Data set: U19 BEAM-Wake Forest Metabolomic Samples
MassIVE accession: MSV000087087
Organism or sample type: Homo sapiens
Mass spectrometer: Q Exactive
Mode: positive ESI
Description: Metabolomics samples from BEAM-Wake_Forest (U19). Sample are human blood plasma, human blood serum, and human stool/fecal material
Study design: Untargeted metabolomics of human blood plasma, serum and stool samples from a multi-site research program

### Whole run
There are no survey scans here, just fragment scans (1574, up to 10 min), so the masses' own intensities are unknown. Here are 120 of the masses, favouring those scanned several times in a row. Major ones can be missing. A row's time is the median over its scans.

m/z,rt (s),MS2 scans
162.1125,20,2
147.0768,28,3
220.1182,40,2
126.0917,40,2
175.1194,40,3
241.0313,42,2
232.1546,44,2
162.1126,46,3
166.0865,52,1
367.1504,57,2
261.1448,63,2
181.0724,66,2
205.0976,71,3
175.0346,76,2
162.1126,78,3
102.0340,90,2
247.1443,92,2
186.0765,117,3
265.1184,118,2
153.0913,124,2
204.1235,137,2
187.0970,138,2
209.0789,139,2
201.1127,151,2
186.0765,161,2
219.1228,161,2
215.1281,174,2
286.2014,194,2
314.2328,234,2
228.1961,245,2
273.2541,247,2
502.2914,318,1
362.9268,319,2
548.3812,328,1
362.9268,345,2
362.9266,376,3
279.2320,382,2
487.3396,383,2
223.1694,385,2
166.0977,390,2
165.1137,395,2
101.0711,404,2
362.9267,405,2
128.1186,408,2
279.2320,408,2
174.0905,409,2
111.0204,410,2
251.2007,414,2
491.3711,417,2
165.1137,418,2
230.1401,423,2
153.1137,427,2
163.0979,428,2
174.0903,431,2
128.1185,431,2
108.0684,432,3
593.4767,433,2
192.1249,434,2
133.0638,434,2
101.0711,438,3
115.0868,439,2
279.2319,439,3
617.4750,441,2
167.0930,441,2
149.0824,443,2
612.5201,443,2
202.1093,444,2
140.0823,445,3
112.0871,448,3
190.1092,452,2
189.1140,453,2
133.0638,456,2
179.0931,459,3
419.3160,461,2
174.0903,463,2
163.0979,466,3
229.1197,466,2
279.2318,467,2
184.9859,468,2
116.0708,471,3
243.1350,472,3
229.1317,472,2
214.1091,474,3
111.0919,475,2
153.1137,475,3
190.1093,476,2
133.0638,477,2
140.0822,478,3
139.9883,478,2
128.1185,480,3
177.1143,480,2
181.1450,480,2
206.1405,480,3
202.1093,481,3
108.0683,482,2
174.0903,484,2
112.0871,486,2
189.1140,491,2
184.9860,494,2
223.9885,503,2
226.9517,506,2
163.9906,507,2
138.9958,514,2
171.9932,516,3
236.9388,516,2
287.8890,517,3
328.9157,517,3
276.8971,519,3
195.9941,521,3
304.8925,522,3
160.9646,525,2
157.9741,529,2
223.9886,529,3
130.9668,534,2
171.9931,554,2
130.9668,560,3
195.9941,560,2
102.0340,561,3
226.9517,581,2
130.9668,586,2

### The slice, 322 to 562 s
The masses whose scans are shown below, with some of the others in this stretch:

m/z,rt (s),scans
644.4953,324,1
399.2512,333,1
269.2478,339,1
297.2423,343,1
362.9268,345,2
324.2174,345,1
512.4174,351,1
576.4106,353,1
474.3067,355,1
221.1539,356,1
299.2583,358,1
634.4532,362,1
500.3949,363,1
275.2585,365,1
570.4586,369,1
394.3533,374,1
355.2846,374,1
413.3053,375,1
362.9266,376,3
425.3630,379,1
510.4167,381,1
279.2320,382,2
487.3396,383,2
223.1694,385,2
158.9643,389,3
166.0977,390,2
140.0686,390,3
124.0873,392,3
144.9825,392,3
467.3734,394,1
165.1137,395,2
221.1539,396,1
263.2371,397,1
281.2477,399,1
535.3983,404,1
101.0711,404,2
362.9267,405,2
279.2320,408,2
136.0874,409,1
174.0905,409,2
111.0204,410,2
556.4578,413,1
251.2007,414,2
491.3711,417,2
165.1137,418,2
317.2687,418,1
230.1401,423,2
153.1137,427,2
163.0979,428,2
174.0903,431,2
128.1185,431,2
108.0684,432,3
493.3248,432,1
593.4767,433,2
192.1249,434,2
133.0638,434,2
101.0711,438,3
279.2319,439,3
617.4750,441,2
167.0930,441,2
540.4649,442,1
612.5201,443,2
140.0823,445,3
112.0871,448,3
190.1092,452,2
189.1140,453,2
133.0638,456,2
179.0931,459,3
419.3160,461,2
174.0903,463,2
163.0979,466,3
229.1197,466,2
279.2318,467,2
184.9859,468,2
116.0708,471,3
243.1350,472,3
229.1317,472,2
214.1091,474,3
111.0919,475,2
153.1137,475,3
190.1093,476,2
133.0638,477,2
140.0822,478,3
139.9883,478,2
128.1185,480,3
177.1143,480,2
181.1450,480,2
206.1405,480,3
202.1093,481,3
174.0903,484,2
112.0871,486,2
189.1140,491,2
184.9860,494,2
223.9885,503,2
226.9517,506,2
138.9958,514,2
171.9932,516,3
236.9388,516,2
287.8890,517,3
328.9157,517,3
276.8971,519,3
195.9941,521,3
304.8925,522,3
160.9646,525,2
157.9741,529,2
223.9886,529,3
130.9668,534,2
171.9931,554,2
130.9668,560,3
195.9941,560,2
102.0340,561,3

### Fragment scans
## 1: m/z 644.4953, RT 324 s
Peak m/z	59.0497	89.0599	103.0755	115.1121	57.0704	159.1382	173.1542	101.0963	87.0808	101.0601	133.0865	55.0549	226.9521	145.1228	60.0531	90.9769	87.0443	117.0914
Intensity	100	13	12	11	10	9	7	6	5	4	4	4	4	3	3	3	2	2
Ion C32H70NO11+, likely [M+NH4]+ of C32H66O11; structure open. Class: Organooxygen compounds.
Peak formulas, by exact mass:
173.1542 C10H21O2+
159.1382 C9H19O2+
115.1121 C7H15O+
103.0755 C5H11O2+
101.0963 C6H13O+
101.0601 C5H9O2+
89.0599 C4H9O2+
87.0808 C5H11O+
59.0497 C3H7O+
57.0704 C4H9+

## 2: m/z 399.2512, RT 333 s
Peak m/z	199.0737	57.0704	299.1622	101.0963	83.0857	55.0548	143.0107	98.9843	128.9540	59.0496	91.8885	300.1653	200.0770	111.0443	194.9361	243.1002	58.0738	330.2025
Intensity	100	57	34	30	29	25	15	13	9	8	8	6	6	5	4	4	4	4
[M+H]+ of C18H39O7P: Tri(butoxyethyl)phosphate, CCCCOCCOP(=O)(OCCOCCCC)OCCOCCCC. Class: Organic phosphoric acids and derivatives.
Peak formulas, by exact mass:
299.1622 C12H28O6P+
199.0737 C6H16O5P+
143.0107 C2H8O5P+
111.0443 C6H7O2+
101.0963 C6H13O+
98.9843 H4O4P+
83.0857 C6H11+
59.0496 C3H7O+
57.0704 C4H9+
55.0548 C4H7+
Chance of each structure for C18H39O7P [M+H]+:
Tri(butoxyethyl)phosphate, CCCCOCCOP(=O)(OCCOCCCC)OCCOCCCC, p=95%
not listed, p=5%

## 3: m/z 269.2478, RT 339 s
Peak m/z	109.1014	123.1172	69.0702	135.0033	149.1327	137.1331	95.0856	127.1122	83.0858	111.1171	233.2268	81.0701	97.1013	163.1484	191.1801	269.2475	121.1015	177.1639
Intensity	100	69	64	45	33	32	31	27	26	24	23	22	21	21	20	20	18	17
Ion C17H33O2+, likely [M+H]+ of C17H32O2; structure open.
Peak formulas, by exact mass:
269.2475 C17H33O2+ (precursor)
233.2268 C17H29+ (loss of 2 H2O)
191.1801 C14H23+
137.1331 C10H17+
127.1122 C8H15O+
123.1172 C9H15+
121.1015 C9H13+
111.1171 C8H15+
109.1014 C8H13+
97.1013 C7H13+
95.0856 C7H11+
83.0858 C6H11+
81.0701 C6H9+
69.0702 C5H9+
Chance of each structure for C17H32O2 [M+H]+:
CC(O)CC1C(C)(O)CCC2C(C)(C)CCCC21C, p=16%
not listed, p=84%

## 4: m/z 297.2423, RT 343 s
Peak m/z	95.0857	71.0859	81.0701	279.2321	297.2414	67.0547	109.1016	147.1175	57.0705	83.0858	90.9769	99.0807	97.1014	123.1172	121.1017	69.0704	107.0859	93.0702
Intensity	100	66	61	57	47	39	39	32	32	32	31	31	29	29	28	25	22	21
Composition C18H33O3+; not identified further.
Peak formulas, by exact mass:
297.2414 C18H33O3+ (precursor)
279.2321 C18H31O2+ (loss of H2O)
147.1175 C11H15+
123.1172 C9H15+
121.1017 C9H13+
109.1016 C8H13+
107.0859 C8H11+
99.0807 C6H11O+
97.1014 C7H13+
95.0857 C7H11+
93.0702 C7H9+
83.0858 C6H11+
81.0701 C6H9+
71.0859 C5H11+
69.0704 C5H9+
67.0547 C5H7+
57.0705 C4H9+

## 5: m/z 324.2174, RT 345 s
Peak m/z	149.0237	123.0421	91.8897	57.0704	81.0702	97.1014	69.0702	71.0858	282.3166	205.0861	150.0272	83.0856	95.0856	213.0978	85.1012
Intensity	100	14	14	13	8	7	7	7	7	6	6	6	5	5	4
Ion C18H30NO4+, likely [M+NH4]+ of C18H26O4; structure open. Class: Benzene and substituted derivatives.
Peak formulas, by exact mass:
149.0237 C8H5O3+
97.1014 C7H13+
95.0856 C7H11+
85.1012 C6H13+
83.0856 C6H11+
81.0702 C6H9+
71.0858 C5H11+
69.0702 C5H9+
57.0704 C4H9+

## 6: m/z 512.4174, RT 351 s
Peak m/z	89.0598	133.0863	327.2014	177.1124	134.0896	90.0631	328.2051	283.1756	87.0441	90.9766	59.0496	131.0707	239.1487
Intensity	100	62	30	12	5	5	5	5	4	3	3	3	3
Ion C26H58NO8+, likely [M+NH4]+ of C26H54O8; structure open. Class: Organooxygen compounds.
Peak formulas, by exact mass:
327.2014 C14H31O8+
283.1756 C12H27O7+
177.1124 C8H17O4+
133.0863 C6H13O3+
89.0598 C4H9O2+

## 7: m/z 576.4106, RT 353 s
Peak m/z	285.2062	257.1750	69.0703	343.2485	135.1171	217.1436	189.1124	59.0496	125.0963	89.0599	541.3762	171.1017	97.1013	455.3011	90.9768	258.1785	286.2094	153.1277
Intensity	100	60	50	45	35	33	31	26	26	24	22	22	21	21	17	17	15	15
Ion C30H58NO9+, likely [M+NH4]+ of C30H54O9; structure open.
Peak formulas, by exact mass:
343.2485 C19H35O5+
285.2062 C16H29O4+
257.1750 C14H25O4+
217.1436 C11H21O4+
189.1124 C9H17O4+
171.1017 C9H15O3+
153.1277 C10H17O+
135.1171 C10H15+
125.0963 C8H13O+
97.1013 C7H13+
89.0599 C4H9O2+
69.0703 C5H9+
59.0496 C3H7O+

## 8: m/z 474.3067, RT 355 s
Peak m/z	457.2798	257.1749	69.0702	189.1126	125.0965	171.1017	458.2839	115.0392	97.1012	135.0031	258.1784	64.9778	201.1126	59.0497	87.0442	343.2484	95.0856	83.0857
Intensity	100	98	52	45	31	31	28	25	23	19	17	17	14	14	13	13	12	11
Ion C24H44NO8+, likely [M+NH4]+ of C24H40O8; structure open.
Peak formulas, by exact mass:
457.2798 C24H41O8+ (loss of NH3)
343.2484 C19H35O5+
257.1749 C14H25O4+
201.1126 C10H17O4+
189.1126 C9H17O4+
171.1017 C9H15O3+
125.0965 C8H13O+
115.0392 C5H7O3+
97.1012 C7H13+
95.0856 C7H11+
87.0442 C4H7O2+
83.0857 C6H11+
69.0702 C5H9+
59.0497 C3H7O+

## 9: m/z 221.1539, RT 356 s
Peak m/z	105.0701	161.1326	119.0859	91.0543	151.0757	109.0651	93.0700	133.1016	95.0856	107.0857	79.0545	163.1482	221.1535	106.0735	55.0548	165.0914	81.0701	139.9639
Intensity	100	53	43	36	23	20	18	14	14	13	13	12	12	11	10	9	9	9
Composition C14H21O2+; not identified further.
Peak formulas, by exact mass:
221.1535 C14H21O2+ (precursor)
165.0914 C10H13O2+ (loss of C4H8)
163.1482 C12H19+ (loss of C2H2O2)
161.1326 C12H17+ (loss of C2H4O2)
151.0757 C9H11O2+ (loss of C5H10)
133.1016 C10H13+ (loss of C4H8O2)
119.0859 C9H11+
109.0651 C7H9O+
107.0857 C8H11+
105.0701 C8H9+
95.0856 C7H11+
93.0700 C7H9+
91.0543 C7H7+
81.0701 C6H9+
79.0545 C6H7+
55.0548 C4H7+

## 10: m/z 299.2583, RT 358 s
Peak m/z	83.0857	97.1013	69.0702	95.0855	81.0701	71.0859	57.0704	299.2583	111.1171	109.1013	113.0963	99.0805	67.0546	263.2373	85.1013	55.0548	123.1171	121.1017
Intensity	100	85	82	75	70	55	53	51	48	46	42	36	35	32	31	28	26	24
Composition C18H35O3+; not identified further.
Peak formulas, by exact mass:
299.2583 C18H35O3+ (precursor)
263.2373 C18H31O+ (loss of 2 H2O)
123.1171 C9H15+
121.1017 C9H13+
113.0963 C7H13O+
111.1171 C8H15+
109.1013 C8H13+
99.0805 C6H11O+
97.1013 C7H13+
95.0855 C7H11+
85.1013 C6H13+
83.0857 C6H11+
81.0701 C6H9+
71.0859 C5H11+
69.0702 C5H9+
67.0546 C5H7+
57.0704 C4H9+
55.0548 C4H7+

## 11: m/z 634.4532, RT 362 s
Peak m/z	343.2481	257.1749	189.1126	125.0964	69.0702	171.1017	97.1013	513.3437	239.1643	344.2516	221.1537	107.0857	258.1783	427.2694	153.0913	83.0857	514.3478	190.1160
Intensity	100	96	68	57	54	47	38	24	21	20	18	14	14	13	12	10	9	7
Ion C33H64NO10+, likely [M+NH4]+ of C33H60O10; structure open.
Peak formulas, by exact mass:
343.2481 C19H35O5+
257.1749 C14H25O4+
239.1643 C14H23O3+
221.1537 C14H21O2+
189.1126 C9H17O4+
171.1017 C9H15O3+
153.0913 C9H13O2+
125.0964 C8H13O+
107.0857 C8H11+
97.1013 C7H13+
83.0857 C6H11+
69.0702 C5H9+

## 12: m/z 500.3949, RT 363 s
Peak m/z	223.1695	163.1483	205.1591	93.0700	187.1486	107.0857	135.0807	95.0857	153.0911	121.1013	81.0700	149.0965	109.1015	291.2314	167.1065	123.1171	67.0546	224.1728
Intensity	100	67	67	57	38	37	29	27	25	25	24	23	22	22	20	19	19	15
Ion C28H54NO6+, likely [M+NH4]+ of C28H50O6; structure open.
Peak formulas, by exact mass:
223.1695 C14H23O2+
205.1591 C14H21O+
187.1486 C14H19+
167.1065 C10H15O2+
163.1483 C12H19+
153.0911 C9H13O2+
149.0965 C10H13O+
135.0807 C9H11O+
123.1171 C9H15+
121.1013 C9H13+
109.1015 C8H13+
107.0857 C8H11+
95.0857 C7H11+
93.0700 C7H9+
81.0700 C6H9+
67.0546 C5H7+

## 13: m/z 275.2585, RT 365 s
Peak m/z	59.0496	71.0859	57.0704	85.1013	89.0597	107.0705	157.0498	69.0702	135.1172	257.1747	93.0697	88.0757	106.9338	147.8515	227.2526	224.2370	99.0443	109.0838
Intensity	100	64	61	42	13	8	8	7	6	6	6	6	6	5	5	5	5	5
Ion C16H35O3+, likely [M+H]+ of C16H34O3; structure open.
Peak formulas, by exact mass:
135.1172 C10H15+
107.0705 C4H11O3+
93.0697 C7H9+
85.1013 C6H13+
71.0859 C5H11+
69.0702 C5H9+
59.0496 C3H7O+
57.0704 C4H9+
Chance of each structure for C16H34O3 [M+H]+:
1-(1-decoxypropan-2-yloxy)propan-2-ol, CCCCCCCCCCOCC(C)OCC(C)O, p=11%
CC(C)CCCC(C)CCOCC(C)OCC(C)O (in silico), p=8%
not listed, p=81%

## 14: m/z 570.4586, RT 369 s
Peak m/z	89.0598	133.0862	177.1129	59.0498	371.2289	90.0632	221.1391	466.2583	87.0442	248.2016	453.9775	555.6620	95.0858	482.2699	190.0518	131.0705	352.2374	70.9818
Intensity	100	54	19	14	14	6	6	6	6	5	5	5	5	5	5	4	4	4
Ion C29H64NO9+, likely [M+NH4]+ of C29H60O9; structure open. Class: Organooxygen compounds.
Peak formulas, by exact mass:
371.2289 C16H35O9+
248.2016 C16H26NO+
221.1391 C10H21O5+
177.1129 C8H17O4+
133.0862 C6H13O3+
131.0705 C6H11O3+
95.0858 C7H11+
89.0598 C4H9O2+
87.0442 C4H7O2+
59.0498 C3H7O+
Chance of each structure for C29H60O9 [M+NH4]+:
CCCCCCCCCCCC(C)OCCOCCOCCOCCOCCOCCOCCOCCO, p=26%
CCCCCCCCCCCCCOCCOCCOCCOCCOCCOCCOCCOCCO, p=14%
CCCCCCCCCCC(CC)OCCOCCOCCOCCOCCOCCOCCOCCO (in silico), p=4%
CCCCCCC(CCCCCC)OCCOCCOCCOCCOCCOCCOCCOCCO (in silico), p=3%
not listed, p=53%

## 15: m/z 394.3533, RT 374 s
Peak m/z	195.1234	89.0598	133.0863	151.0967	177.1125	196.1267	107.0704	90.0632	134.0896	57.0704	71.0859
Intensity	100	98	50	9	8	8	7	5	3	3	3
Ion C21H48NO5+, likely [M+NH4]+ of C21H44O5; structure open. Class: Organooxygen compounds.
Peak formulas, by exact mass:
195.1234 C8H19O5+
151.0967 C6H15O4+
107.0704 C4H11O3+
Chance of each structure for C21H44O5 [M+NH4]+:
2-[2-[2-(2-tridecoxyethoxy)ethoxy]ethoxy]ethanol, CCCCCCCCCCCCCOCCOCCOCCOCCO, p=13%
2-[2-[2-(2-tridecan-7-yloxyethoxy)ethoxy]ethoxy]ethanol, CCCCCCC(CCCCCC)OCCOCCOCCOCCO, p=6%
CCCCCCCCCCCC(C)OCCOCCOCCOCCO (in silico), p=4%
not listed, p=77%

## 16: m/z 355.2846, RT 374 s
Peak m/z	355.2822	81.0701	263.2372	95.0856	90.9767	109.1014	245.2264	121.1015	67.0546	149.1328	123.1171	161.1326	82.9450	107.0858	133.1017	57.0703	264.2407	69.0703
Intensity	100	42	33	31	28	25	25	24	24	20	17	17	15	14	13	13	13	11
[M+H]+ of C21H38O4. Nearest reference: MG 18:2; the fit is partial. Compound class: monoacylglycerol.
Peak formulas, by exact mass:
355.2822 C21H39O4+ (precursor)
263.2372 C18H31O+ (loss of C3H8O3)
245.2264 C18H29+
161.1326 C12H17+
149.1328 C11H17+
133.1017 C10H13+
123.1171 C9H15+
121.1015 C9H13+
109.1014 C8H13+
107.0858 C8H11+
95.0856 C7H11+
81.0701 C6H9+

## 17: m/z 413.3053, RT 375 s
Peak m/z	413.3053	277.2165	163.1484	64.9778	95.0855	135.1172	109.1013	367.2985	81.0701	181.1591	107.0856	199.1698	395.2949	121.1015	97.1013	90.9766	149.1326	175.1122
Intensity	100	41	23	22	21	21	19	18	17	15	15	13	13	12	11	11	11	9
Ion C27H41O3+, likely [M+H]+ of C27H40O3; structure open. Class: Steroids and steroid derivatives.
Peak formulas, by exact mass:
413.3053 C27H41O3+ (precursor)
395.2949 C27H39O2+ (loss of H2O)
277.2165 C18H29O2+
199.1698 C12H23O2+
181.1591 C12H21O+
175.1122 C12H15O+
163.1484 C12H19+
149.1326 C11H17+
135.1172 C10H15+
121.1015 C9H13+
109.1013 C8H13+
107.0856 C8H11+
97.1013 C7H13+
95.0855 C7H11+
81.0701 C6H9+
Chance of each structure for C27H40O3 [M+H]+:
CC(CCCC(C)C1CCC2C3C=CC4=CC(=O)CCC4(C)C3CCC12C)C(=O)O (in silico), p=15%
COC(=O)CCCCC(C)C1CCC2C3C=CC4=CC(=O)CCC4(C)C3CCC12C, p=4%
not listed, p=81%

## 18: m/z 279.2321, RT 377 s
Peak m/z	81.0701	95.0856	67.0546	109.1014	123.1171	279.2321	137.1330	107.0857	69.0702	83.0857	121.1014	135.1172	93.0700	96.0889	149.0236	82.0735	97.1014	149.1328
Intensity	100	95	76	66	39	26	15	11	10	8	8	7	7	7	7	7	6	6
Composition C18H31O2+; not identified further. Class: Fatty Acyls.
Peak formulas, by exact mass:
279.2321 C18H31O2+ (precursor)
149.1328 C11H17+
137.1330 C10H17+
135.1172 C10H15+
123.1171 C9H15+
121.1014 C9H13+
109.1014 C8H13+
107.0857 C8H11+
97.1014 C7H13+
95.0856 C7H11+
93.0700 C7H9+
83.0857 C6H11+
81.0701 C6H9+
69.0702 C5H9+
67.0546 C5H7+

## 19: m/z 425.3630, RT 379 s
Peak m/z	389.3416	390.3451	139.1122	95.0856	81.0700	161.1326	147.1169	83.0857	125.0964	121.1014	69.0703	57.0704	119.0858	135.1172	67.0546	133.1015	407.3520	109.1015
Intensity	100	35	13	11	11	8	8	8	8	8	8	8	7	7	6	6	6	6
Ion C26H49O4+, likely [M+H]+ of C26H48O4; structure open. Class: Fatty Acyls.
Peak formulas, by exact mass:
407.3520 C26H47O3+ (loss of H2O)
389.3416 C26H45O2+ (loss of 2 H2O)
161.1326 C12H17+
147.1169 C11H15+
139.1122 C9H15O+
135.1172 C10H15+
133.1015 C10H13+
125.0964 C8H13O+
121.1014 C9H13+
119.0858 C9H11+
109.1015 C8H13+
95.0856 C7H11+
83.0857 C6H11+
81.0700 C6H9+
69.0703 C5H9+
67.0546 C5H7+
57.0704 C4H9+

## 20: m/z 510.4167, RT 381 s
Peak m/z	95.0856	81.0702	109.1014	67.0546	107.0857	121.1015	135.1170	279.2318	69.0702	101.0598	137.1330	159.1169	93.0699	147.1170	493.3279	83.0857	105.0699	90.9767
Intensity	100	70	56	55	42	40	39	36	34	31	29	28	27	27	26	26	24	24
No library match. Formula candidates: C30H56NO5+ 0.55. If C30H56NO5+: fragment formulas: 279.2318 C18H31O2+, 159.1169 C12H15+, 147.1170 C11H15+, 137.1330 C10H17+, 135.1170 C10H15+, 121.1015 C9H13+, 109.1014 C8H13+, 107.0857 C8H11+, 105.0699 C8H9+, 101.0598 C5H9O2+, 95.0856 C7H11+, 93.0699 C7H9+, 83.0857 C6H11+, 81.0702 C6H9+, 69.0702 C5H9+, 67.0546 C5H7+.

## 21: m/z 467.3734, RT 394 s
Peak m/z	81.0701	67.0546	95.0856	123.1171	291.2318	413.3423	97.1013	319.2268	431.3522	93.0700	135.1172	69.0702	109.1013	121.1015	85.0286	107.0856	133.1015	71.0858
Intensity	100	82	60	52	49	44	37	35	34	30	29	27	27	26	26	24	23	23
Composition C28H51O5+; not identified further.
Peak formulas, by exact mass:
431.3522 C28H47O3+ (loss of 2 H2O)
413.3423 C28H45O2+ (loss of 3 H2O)
291.2318 C19H31O2+
135.1172 C10H15+
133.1015 C10H13+
123.1171 C9H15+
121.1015 C9H13+
109.1013 C8H13+
107.0856 C8H11+
97.1013 C7H13+
95.0856 C7H11+
93.0700 C7H9+
85.0286 C4H5O2+
81.0701 C6H9+
71.0858 C5H11+
69.0702 C5H9+
67.0546 C5H7+

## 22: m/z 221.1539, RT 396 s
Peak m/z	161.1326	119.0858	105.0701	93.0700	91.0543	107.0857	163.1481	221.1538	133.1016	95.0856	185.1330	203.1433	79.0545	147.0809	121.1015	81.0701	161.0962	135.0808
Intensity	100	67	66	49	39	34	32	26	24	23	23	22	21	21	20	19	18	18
Composition C14H21O2+; not identified further.
Peak formulas, by exact mass:
221.1538 C14H21O2+ (precursor)
203.1433 C14H19O+ (loss of H2O)
185.1330 C14H17+ (loss of 2 H2O)
163.1481 C12H19+ (loss of C2H2O2)
161.1326 C12H17+ (loss of C2H4O2)
161.0962 C11H13O+ (loss of C3H8O)
147.0809 C10H11O+ (loss of C4H10O)
135.0808 C9H11O+ (loss of C5H10O)
133.1016 C10H13+ (loss of C4H8O2)
121.1015 C9H13+
119.0858 C9H11+
107.0857 C8H11+
105.0701 C8H9+
95.0856 C7H11+
93.0700 C7H9+
91.0543 C7H7+
81.0701 C6H9+
79.0545 C6H7+

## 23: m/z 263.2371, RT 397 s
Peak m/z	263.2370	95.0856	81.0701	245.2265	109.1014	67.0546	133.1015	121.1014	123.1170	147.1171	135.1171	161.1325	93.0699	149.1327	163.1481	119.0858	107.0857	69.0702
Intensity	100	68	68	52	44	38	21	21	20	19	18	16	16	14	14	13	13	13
Composition C18H31O+; not identified further. Class: Fatty Acyls.
Peak formulas, by exact mass:
263.2370 C18H31O+ (precursor)
245.2265 C18H29+ (loss of H2O)
163.1481 C12H19+
161.1325 C12H17+
149.1327 C11H17+
147.1171 C11H15+
135.1171 C10H15+
133.1015 C10H13+
123.1170 C9H15+
121.1014 C9H13+
119.0858 C9H11+
109.1014 C8H13+
107.0857 C8H11+
95.0856 C7H11+
93.0699 C7H9+
81.0701 C6H9+
69.0702 C5H9+
67.0546 C5H7+

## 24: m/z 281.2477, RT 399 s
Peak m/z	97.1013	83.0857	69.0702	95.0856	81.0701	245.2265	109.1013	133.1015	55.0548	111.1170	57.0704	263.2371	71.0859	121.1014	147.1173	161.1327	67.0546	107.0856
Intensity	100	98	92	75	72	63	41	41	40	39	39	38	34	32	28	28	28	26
Composition C18H33O2+; not identified further. Class: Fatty Acyls.
Peak formulas, by exact mass:
263.2371 C18H31O+ (loss of H2O)
245.2265 C18H29+ (loss of 2 H2O)
147.1173 C11H15+
133.1015 C10H13+
121.1014 C9H13+
111.1170 C8H15+
109.1013 C8H13+
107.0856 C8H11+
97.1013 C7H13+
95.0856 C7H11+
83.0857 C6H11+
81.0701 C6H9+
71.0859 C5H11+
69.0702 C5H9+
67.0546 C5H7+
57.0704 C4H9+
55.0548 C4H7+

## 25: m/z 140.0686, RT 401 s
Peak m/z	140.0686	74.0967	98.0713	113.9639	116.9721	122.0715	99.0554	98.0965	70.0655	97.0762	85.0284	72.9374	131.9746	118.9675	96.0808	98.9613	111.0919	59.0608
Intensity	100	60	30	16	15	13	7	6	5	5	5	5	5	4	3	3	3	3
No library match. Formula: undetermined. Low-mass fragments fit 99.0554 C4H7N2O+, 98.0713 C4H8N3+, 96.0808 C6H10N+, 85.0284 C4H5O2+, 70.0655 C4H8N+, 59.0608 C2H7N2+.

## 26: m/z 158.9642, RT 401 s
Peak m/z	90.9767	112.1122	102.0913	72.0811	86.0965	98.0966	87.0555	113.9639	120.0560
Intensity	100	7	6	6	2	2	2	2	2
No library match. Formula: undetermined.

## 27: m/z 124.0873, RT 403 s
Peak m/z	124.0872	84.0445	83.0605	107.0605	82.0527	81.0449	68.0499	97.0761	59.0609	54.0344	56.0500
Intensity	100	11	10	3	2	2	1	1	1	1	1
Composition C6H10N3+; not identified further.
Peak formulas, by exact mass:
124.0872 C6H10N3+ (precursor)
107.0605 C6H7N2+ (loss of NH3)
97.0761 C5H9N2+ (loss of HCN)
83.0605 C4H7N2+ (loss of C2H3N)
81.0449 C4H5N2+ (loss of C2H5N)
68.0499 C4H6N+ (loss of C2H4N2)
59.0609 C2H7N2+ (loss of C4H3N)
56.0500 C3H6N+ (loss of C3H4N2)
54.0344 C3H4N+ (loss of C3H6N2)

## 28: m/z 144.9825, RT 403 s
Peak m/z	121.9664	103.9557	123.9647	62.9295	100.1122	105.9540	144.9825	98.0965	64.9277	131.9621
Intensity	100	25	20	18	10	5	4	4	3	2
Likely inorganic or metal-containing ion.

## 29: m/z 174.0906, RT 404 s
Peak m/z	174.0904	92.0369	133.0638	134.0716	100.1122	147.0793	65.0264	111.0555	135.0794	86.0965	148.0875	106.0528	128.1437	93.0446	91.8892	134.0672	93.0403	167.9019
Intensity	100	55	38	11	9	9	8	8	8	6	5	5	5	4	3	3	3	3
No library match. Formula: undetermined. Precursor loses HCN to 147.0793. Low-mass fragments fit 134.0716 C7H8N3+, 100.1122 C6H14N+, 86.0965 C5H12N+.

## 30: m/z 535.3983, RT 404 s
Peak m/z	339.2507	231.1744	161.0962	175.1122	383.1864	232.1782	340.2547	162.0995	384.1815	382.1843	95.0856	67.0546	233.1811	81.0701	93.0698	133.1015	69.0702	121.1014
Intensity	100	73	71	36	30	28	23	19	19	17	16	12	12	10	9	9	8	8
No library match. Formula: undetermined. Low-mass fragments fit 133.1015 C10H13+, 121.1014 C9H13+, 95.0856 C7H11+, 93.0698 C7H9+, 81.0701 C6H9+, 69.0702 C5H9+, 67.0546 C5H7+.

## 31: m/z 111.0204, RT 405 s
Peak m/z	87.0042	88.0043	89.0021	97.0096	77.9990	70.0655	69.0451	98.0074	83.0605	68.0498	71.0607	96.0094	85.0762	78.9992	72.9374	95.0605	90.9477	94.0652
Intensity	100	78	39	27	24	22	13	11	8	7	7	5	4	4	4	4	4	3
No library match. Formula: undetermined.

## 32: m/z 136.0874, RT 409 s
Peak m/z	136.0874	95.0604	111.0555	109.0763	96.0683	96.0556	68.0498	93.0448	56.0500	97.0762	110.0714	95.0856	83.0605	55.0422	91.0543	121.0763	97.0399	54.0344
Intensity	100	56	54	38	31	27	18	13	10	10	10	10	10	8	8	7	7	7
Best ion formula, uncertain: C7H10N3+.
Peak formulas, by exact mass:
136.0874 C7H10N3+ (precursor)
110.0714 C5H8N3+ (loss of C2H2)
109.0763 C6H9N2+ (loss of HCN)
97.0762 C5H9N2+ (loss of C2HN)
96.0556 C4H6N3+ (loss of C3H4)
95.0604 C5H7N2+ (loss of C2H3N)
93.0448 C5H5N2+ (loss of C2H5N)
83.0605 C4H7N2+ (loss of C3H3N)
68.0498 C4H6N+ (loss of C3H4N2)
56.0500 C3H6N+ (loss of C4H4N2)
54.0344 C3H4N+ (loss of C4H6N2)

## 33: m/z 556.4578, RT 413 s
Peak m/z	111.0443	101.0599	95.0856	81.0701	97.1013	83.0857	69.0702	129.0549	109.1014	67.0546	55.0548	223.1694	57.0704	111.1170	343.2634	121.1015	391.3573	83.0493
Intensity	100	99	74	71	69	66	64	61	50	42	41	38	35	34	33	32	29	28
Ion C32H62NO6+, likely [M+NH4]+ of C32H58O6; structure open.
Peak formulas, by exact mass:
391.3573 C26H47O2+
223.1694 C14H23O2+
129.0549 C6H9O3+
121.1015 C9H13+
111.1170 C8H15+
111.0443 C6H7O2+
109.1014 C8H13+
101.0599 C5H9O2+
97.1013 C7H13+
95.0856 C7H11+
83.0857 C6H11+
83.0493 C5H7O+
81.0701 C6H9+
69.0702 C5H9+
67.0546 C5H7+
57.0704 C4H9+
55.0548 C4H7+

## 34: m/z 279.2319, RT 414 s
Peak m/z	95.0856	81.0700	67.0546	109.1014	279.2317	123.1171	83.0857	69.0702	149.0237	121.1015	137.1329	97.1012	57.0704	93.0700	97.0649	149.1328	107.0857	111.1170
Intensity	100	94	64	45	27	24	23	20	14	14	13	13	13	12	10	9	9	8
Composition C18H31O2+; not identified further. Class: Fatty Acyls.
Peak formulas, by exact mass:
279.2317 C18H31O2+ (precursor)
149.1328 C11H17+
137.1329 C10H17+
123.1171 C9H15+
121.1015 C9H13+
111.1170 C8H15+
109.1014 C8H13+
107.0857 C8H11+
97.1012 C7H13+
97.0649 C6H9O+
95.0856 C7H11+
93.0700 C7H9+
83.0857 C6H11+
81.0700 C6H9+
69.0702 C5H9+
67.0546 C5H7+
57.0704 C4H9+

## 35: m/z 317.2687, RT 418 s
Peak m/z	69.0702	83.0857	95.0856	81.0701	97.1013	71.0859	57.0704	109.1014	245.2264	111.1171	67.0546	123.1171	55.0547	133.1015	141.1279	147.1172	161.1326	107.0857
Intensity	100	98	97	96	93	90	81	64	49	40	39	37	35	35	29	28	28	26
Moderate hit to 9,10-Dihydroxystearic acid, CCCCCCCCC(O)C(O)CCCCCCCC(=O)O; C18H36O4 as [M+H]+. The formula is firmer than the structure. Lipid shorthand: FA 18:0;O2. Chain, branch and double-bond positions are not determined. Belongs to Lipids and lipid-like molecules > Fatty Acyls.
Peak formulas, by exact mass:
109.1014 C8H13+
97.1013 C7H13+
95.0856 C7H11+
83.0857 C6H11+
81.0701 C6H9+
71.0859 C5H11+
69.0702 C5H9+
67.0546 C5H7+
57.0704 C4H9+
55.0547 C4H7+

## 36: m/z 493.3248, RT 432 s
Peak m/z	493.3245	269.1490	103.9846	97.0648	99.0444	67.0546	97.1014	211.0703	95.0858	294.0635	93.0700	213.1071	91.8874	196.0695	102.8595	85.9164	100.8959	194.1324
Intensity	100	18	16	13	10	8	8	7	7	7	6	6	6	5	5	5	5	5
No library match. Formula: undetermined. Low-mass fragments fit 99.0444 C5H7O2+, 97.1014 C7H13+, 97.0648 C6H9O+, 95.0858 C7H11+, 93.0700 C7H9+, 67.0546 C5H7+.

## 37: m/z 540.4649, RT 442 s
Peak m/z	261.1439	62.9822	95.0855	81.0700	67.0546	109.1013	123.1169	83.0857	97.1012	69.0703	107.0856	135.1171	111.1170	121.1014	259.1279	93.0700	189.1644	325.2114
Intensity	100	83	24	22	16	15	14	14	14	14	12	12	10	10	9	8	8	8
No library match. Formula: undetermined. Low-mass fragments fit 135.1171 C10H15+, 123.1169 C9H15+, 121.1014 C9H13+, 111.1170 C8H15+, 109.1013 C8H13+, 107.0856 C8H11+, 97.1012 C7H13+, 95.0855 C7H11+, 93.0700 C7H9+, 83.0857 C6H11+, 81.0700 C6H9+, 69.0703 C5H9+, 67.0546 C5H7+.

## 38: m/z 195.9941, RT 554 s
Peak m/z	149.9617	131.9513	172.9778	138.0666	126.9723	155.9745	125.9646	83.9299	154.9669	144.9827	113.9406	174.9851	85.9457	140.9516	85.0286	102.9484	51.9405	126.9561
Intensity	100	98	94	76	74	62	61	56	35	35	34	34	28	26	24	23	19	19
Likely inorganic or metal-containing ion.

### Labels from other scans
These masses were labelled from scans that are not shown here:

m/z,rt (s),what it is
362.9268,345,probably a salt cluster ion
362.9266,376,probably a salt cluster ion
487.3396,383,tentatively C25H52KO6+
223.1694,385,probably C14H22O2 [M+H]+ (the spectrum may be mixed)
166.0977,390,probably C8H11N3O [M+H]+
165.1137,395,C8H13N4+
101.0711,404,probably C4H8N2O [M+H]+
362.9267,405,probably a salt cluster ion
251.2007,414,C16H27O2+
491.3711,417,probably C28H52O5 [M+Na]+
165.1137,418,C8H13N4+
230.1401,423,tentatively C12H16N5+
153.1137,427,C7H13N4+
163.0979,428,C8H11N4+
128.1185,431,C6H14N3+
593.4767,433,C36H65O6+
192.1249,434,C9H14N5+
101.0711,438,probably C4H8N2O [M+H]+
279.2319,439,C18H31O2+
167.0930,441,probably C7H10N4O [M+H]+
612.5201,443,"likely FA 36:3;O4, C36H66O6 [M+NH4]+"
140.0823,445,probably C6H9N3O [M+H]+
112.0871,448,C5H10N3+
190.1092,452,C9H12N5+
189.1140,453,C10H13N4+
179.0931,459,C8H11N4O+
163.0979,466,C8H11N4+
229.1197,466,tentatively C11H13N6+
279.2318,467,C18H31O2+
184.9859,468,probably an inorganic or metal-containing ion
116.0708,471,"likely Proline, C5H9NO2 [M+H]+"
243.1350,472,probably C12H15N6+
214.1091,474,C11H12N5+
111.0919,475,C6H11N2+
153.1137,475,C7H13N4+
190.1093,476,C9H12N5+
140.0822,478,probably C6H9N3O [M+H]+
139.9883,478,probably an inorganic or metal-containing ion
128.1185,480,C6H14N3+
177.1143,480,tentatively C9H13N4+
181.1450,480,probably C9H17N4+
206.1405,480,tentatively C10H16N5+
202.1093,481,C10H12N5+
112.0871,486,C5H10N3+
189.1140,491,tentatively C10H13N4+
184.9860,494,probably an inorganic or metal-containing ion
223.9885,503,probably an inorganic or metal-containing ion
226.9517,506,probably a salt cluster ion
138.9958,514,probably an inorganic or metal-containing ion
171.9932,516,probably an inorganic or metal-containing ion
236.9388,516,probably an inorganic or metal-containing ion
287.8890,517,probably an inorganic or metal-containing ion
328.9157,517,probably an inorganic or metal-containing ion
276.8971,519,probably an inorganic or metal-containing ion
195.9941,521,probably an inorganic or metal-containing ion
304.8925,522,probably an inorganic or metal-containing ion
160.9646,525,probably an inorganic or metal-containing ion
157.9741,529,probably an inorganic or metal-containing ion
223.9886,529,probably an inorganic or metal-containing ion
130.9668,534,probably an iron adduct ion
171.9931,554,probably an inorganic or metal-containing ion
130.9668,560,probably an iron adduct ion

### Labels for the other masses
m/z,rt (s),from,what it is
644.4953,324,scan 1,probably C32H66O11 [M+NH4]+
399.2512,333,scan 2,"Tri(butoxyethyl)phosphate, C18H39O7P [M+H]+, usually a lab contaminant"
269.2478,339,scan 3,probably C17H32O2 [M+H]+
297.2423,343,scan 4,C18H33O3+
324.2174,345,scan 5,probably C18H26O4 [M+NH4]+
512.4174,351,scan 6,"probably C26H54O8 [M+NH4]+, in a PEG-type series, so probably a contaminant"
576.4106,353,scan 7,probably C30H54O9 [M+NH4]+
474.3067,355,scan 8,probably C24H40O8 [M+NH4]+
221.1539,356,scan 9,C14H21O2+
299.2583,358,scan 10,C18H35O3+
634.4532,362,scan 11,probably C33H60O10 [M+NH4]+
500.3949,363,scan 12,probably C28H50O6 [M+NH4]+
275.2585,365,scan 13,probably C16H34O3 [M+H]+
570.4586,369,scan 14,probably C29H60O9 [M+NH4]+
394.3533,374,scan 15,probably C21H44O5 [M+NH4]+
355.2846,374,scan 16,"tentatively MG 18:2 or an isomer, C21H38O4 [M+H]+"
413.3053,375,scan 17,probably C27H40O3 [M+H]+
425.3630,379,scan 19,probably C26H48O4 [M+H]+
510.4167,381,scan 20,no label
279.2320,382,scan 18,C18H31O2+
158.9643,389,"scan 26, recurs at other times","no label (perhaps background, or a peak's tail)"
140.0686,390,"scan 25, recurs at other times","no label (perhaps background, or a peak's tail)"
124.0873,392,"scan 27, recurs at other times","C6H10N3+ (perhaps background, or a peak's tail)"
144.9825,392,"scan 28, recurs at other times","probably an inorganic or metal-containing ion (perhaps background, or a peak's tail)"
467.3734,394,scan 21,C28H51O5+
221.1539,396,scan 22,C14H21O2+
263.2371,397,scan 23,C18H31O+
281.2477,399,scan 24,C18H33O2+
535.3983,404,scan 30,no label
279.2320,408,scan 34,C18H31O2+
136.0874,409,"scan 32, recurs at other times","tentatively C7H10N3+ (perhaps background, or a peak's tail)"
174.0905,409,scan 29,no label
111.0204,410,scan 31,no label
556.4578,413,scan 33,probably C32H58O6 [M+NH4]+
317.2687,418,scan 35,"tentatively 9,10-Dihydroxystearic acid or an isomer, C18H36O4 [M+H]+"
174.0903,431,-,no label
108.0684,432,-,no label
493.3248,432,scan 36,no label
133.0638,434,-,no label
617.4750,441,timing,probably [M+Na]+ of the molecule that gives 612.5201 (likely FA 36:3;O4)
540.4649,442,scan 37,no label
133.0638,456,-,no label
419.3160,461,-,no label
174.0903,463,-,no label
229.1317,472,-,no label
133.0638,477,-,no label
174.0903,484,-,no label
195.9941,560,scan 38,probably an inorganic or metal-containing ion
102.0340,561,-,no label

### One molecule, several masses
- At 443 s, 2 masses probably come from one molecule, likely FA 36:3;O4 (C36H66O6): 612.5201 [M+NH4]+ and 617.4750 [M+Na]+.